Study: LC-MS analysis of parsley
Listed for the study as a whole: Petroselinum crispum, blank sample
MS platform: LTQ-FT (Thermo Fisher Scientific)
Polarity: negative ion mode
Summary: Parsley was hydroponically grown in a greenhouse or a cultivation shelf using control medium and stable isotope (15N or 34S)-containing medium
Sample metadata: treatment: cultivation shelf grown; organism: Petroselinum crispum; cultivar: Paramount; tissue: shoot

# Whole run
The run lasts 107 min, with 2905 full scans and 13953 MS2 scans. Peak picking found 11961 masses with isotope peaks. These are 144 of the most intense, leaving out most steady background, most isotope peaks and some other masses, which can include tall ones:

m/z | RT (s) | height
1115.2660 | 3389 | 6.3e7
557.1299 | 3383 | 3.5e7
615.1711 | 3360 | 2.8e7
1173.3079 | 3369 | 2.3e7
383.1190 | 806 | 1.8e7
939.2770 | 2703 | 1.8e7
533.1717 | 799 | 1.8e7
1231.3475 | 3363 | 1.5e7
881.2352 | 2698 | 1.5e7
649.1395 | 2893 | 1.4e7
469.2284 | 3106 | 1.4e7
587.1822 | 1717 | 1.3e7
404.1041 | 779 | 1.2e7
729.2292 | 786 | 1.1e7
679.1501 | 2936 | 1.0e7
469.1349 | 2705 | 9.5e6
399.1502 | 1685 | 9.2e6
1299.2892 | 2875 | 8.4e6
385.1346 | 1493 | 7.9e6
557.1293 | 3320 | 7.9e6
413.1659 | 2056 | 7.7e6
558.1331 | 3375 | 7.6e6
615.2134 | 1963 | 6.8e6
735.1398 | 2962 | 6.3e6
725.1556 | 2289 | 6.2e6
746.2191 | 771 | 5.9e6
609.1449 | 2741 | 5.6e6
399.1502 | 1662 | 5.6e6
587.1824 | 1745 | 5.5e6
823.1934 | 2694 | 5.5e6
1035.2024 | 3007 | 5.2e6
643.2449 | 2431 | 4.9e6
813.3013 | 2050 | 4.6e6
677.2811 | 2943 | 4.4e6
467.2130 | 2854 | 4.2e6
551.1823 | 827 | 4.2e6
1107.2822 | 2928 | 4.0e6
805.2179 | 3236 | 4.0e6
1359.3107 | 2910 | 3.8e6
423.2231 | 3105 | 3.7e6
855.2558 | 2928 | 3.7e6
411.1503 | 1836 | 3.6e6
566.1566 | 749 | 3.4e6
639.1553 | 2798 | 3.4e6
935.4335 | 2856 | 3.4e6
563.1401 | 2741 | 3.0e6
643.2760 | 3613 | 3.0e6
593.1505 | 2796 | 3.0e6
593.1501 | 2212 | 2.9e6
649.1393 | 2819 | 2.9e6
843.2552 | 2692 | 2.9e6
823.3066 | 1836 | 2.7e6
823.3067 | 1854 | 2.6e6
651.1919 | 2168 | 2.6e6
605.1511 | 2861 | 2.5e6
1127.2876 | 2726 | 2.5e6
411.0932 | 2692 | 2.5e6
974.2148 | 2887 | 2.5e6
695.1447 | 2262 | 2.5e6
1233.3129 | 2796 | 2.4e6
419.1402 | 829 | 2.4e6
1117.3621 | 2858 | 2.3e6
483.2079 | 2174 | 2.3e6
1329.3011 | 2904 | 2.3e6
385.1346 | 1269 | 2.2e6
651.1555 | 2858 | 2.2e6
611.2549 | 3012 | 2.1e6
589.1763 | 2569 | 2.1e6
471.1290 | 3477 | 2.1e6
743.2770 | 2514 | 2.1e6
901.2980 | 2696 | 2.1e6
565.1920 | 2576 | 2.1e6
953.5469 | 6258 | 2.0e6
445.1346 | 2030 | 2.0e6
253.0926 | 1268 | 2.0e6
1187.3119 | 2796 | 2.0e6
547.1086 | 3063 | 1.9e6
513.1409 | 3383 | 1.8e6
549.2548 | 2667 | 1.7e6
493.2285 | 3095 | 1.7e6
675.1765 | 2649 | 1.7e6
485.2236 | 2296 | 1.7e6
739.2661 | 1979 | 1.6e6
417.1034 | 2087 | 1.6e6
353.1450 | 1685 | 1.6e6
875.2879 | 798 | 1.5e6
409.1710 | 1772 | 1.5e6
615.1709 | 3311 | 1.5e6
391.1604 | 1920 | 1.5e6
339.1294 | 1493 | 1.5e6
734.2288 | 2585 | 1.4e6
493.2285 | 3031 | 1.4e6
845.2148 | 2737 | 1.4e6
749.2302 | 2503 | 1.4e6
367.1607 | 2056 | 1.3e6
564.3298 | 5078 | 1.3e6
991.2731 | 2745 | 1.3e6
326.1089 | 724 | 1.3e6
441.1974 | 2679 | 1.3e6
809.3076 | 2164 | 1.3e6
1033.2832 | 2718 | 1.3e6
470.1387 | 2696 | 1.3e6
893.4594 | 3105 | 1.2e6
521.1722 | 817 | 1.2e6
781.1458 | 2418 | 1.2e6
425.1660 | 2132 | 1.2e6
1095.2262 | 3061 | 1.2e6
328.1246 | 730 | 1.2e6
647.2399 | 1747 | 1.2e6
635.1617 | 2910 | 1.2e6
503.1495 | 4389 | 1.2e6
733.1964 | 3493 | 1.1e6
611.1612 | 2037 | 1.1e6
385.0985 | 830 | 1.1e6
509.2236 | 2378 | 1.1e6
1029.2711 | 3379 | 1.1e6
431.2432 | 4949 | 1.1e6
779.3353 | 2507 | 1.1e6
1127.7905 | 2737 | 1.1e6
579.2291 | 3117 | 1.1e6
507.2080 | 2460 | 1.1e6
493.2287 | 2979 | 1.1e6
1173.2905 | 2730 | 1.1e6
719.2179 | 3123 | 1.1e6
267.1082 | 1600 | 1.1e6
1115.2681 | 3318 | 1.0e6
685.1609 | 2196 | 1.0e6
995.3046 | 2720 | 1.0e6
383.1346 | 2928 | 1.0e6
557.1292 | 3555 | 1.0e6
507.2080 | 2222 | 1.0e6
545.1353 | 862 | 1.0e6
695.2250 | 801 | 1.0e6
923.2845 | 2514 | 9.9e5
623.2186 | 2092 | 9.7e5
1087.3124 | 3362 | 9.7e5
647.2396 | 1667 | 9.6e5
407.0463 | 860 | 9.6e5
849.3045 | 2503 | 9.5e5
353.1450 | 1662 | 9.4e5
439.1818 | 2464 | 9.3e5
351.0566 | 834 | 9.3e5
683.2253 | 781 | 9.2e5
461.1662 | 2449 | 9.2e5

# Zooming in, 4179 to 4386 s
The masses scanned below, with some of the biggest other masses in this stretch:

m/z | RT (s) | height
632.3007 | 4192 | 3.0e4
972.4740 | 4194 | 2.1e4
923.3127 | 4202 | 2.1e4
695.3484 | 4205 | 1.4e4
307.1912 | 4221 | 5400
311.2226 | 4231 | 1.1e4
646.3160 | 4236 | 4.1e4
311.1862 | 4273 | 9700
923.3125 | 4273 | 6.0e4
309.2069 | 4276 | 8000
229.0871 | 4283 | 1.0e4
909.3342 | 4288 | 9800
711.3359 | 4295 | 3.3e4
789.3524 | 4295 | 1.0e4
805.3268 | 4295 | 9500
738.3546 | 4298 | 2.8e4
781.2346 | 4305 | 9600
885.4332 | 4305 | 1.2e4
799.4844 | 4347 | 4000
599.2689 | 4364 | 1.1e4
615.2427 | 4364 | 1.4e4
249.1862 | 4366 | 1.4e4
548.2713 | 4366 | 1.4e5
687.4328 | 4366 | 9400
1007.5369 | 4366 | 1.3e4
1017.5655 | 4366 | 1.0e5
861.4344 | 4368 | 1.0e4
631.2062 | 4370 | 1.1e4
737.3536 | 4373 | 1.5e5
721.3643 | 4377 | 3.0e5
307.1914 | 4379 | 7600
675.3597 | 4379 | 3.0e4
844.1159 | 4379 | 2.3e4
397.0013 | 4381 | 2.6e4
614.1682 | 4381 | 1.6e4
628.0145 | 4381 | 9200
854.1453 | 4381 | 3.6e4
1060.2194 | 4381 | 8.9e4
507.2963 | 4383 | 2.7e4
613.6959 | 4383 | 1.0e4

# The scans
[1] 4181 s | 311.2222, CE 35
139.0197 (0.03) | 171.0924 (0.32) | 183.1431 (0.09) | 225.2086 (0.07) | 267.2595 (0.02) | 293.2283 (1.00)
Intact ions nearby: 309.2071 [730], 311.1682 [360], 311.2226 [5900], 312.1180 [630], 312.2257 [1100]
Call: Best ion formula, uncertain: C18H31O4-. Some main peaks are unassigned, so the spectrum may be mixed.

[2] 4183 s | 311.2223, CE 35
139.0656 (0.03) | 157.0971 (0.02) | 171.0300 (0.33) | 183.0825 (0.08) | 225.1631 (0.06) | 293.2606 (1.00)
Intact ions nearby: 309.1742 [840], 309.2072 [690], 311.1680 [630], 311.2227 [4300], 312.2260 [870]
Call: Best ion formula, uncertain: C18H31O4-. Some main peaks are unassigned, so the spectrum may be mixed.

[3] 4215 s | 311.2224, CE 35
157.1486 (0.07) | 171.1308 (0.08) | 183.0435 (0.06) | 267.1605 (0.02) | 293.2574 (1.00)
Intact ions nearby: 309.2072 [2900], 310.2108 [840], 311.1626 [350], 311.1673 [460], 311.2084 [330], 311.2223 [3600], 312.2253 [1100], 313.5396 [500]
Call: Best ion formula, uncertain: C18H31O4-. Some main peaks are unassigned, so the spectrum may be mixed.

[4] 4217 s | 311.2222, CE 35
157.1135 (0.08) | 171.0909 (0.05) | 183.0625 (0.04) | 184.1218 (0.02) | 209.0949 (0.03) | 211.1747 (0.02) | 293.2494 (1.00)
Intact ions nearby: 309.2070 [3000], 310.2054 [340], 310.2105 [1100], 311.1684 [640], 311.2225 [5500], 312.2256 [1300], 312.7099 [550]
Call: The ion is C18H31O4-. A better scan would help confirm this. Some main peaks are unassigned, so the spectrum may be mixed.

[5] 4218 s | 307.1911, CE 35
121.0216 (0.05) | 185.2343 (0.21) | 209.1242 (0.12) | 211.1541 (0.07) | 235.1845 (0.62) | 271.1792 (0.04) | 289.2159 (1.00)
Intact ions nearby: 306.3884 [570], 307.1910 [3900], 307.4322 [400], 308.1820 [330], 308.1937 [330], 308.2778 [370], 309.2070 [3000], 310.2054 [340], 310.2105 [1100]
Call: Best ion formula, uncertain: C18H27O4-. Some main peaks are unassigned, so the spectrum may be mixed.

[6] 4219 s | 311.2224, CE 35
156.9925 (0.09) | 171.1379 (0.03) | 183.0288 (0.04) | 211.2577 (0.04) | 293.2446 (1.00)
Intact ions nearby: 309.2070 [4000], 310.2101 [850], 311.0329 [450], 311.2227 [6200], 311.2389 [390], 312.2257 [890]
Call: Best ion formula, uncertain: C18H31O4-. Some main peaks are unassigned, so the spectrum may be mixed.

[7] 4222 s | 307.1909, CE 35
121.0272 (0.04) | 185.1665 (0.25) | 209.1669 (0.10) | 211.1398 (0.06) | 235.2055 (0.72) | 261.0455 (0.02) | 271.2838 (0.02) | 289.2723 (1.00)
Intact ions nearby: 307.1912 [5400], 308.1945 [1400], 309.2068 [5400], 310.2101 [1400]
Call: Best ion formula, uncertain: C18H27O4-. A better scan would help confirm this. Some main peaks are unassigned, so the spectrum may be mixed.

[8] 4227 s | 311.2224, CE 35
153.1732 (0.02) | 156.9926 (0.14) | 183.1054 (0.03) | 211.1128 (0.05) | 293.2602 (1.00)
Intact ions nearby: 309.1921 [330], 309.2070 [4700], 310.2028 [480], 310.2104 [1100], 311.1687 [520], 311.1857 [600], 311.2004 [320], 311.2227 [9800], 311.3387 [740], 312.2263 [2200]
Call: Best ion formula, uncertain: C18H31O4-. Some main peaks are unassigned, so the spectrum may be mixed.

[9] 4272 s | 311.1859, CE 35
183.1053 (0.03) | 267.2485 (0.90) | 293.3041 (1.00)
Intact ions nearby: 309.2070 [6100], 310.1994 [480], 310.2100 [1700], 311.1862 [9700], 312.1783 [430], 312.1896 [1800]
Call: Best ion formula, uncertain: C17H27O5-. A better scan would help confirm this. Some main peaks are unassigned, so the spectrum may be mixed.

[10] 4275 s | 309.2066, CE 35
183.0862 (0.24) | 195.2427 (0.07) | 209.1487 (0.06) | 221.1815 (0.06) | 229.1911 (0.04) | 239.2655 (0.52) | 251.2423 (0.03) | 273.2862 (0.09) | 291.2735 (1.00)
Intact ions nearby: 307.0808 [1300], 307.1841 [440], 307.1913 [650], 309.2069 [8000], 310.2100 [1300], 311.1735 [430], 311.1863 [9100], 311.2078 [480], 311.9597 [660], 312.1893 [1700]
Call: The ion is C18H29O4-. A better scan would help confirm this. Some main peaks are unassigned, so the spectrum may be mixed.

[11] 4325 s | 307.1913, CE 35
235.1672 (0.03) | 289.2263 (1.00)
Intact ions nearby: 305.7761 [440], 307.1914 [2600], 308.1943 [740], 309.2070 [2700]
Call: Best ion formula, uncertain: C18H27O4-. A better scan would help confirm this. Some main peaks are unassigned, so the spectrum may be mixed.

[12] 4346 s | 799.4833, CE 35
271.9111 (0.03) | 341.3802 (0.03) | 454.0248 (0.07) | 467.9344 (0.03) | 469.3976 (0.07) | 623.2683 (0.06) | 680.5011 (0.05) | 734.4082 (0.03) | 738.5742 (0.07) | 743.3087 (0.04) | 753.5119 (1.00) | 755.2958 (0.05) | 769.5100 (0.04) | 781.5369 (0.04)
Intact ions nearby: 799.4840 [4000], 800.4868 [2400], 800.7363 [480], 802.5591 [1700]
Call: Best ion formula, uncertain: C42H71O14-. Some main peaks are unassigned, so the spectrum may be mixed.

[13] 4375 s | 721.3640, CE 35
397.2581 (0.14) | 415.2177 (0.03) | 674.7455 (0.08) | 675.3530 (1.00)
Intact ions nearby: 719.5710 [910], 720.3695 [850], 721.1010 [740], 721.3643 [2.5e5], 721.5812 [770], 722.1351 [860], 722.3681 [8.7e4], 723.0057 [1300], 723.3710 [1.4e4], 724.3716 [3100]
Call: Best ion formula, uncertain: C34H57O16-. A better scan would help confirm this.

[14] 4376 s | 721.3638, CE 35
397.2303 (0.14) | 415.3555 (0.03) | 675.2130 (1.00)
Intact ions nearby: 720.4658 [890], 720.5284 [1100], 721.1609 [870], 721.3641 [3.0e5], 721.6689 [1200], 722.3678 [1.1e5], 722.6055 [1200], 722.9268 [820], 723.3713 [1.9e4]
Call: Best ion formula, uncertain: C34H57O16-. A better scan would help confirm this. Some main peaks are unassigned, so the spectrum may be mixed.

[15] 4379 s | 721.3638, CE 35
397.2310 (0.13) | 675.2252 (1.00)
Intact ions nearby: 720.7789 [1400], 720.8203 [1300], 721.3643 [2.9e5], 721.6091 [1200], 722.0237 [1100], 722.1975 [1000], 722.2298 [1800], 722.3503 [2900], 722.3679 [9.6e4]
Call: Best ion formula, uncertain: C34H57O16-. A better scan would help confirm this. Some main peaks are unassigned, so the spectrum may be mixed.

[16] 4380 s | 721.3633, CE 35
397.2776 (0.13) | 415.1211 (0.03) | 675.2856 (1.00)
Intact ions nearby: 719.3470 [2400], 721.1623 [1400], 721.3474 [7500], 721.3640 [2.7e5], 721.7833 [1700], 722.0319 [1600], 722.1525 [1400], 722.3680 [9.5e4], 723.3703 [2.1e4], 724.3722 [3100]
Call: Best ion formula, uncertain: C34H57O16-. A better scan would help confirm this. Some main peaks are unassigned, so the spectrum may be mixed.

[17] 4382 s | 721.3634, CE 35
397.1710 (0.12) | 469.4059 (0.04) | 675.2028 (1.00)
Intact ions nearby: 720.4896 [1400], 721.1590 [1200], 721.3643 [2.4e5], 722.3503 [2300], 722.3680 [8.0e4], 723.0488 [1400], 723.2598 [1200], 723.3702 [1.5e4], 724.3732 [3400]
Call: Best ion formula, uncertain: C34H57O16-. A better scan would help confirm this. Some main peaks are unassigned, so the spectrum may be mixed.

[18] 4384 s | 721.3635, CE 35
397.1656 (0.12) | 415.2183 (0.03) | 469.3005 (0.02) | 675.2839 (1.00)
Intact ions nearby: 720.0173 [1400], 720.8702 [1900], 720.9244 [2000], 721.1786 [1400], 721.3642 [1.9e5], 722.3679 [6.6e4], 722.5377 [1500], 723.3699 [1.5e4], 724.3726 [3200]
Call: Best ion formula, uncertain: C34H57O16-. A better scan would help confirm this. Some main peaks are unassigned, so the spectrum may be mixed.

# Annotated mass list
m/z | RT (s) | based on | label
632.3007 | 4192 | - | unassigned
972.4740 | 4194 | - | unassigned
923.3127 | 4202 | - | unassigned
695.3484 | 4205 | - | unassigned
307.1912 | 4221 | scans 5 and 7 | tentatively C18H27O4- (the spectrum may be mixed)
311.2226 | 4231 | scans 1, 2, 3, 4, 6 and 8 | tentatively C18H31O4- (the spectrum may be mixed)
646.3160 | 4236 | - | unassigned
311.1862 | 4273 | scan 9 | tentatively C17H27O5- (the spectrum may be mixed)
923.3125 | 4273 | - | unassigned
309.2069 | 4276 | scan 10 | probably C18H29O4- (the spectrum may be mixed)
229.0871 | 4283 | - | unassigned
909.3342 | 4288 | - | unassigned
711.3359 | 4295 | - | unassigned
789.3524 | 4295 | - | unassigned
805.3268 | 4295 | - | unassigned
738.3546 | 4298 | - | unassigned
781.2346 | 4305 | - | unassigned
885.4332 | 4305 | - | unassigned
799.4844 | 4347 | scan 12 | tentatively C42H71O14- (the spectrum may be mixed)
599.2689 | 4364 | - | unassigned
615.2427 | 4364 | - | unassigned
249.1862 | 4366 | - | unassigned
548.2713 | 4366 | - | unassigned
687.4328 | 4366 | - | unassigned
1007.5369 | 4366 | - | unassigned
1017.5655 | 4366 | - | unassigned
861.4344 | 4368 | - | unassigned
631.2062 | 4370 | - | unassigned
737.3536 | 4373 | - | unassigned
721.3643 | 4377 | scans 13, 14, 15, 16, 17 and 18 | tentatively C34H57O16-
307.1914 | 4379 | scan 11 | tentatively C18H27O4- (the spectrum may be mixed)
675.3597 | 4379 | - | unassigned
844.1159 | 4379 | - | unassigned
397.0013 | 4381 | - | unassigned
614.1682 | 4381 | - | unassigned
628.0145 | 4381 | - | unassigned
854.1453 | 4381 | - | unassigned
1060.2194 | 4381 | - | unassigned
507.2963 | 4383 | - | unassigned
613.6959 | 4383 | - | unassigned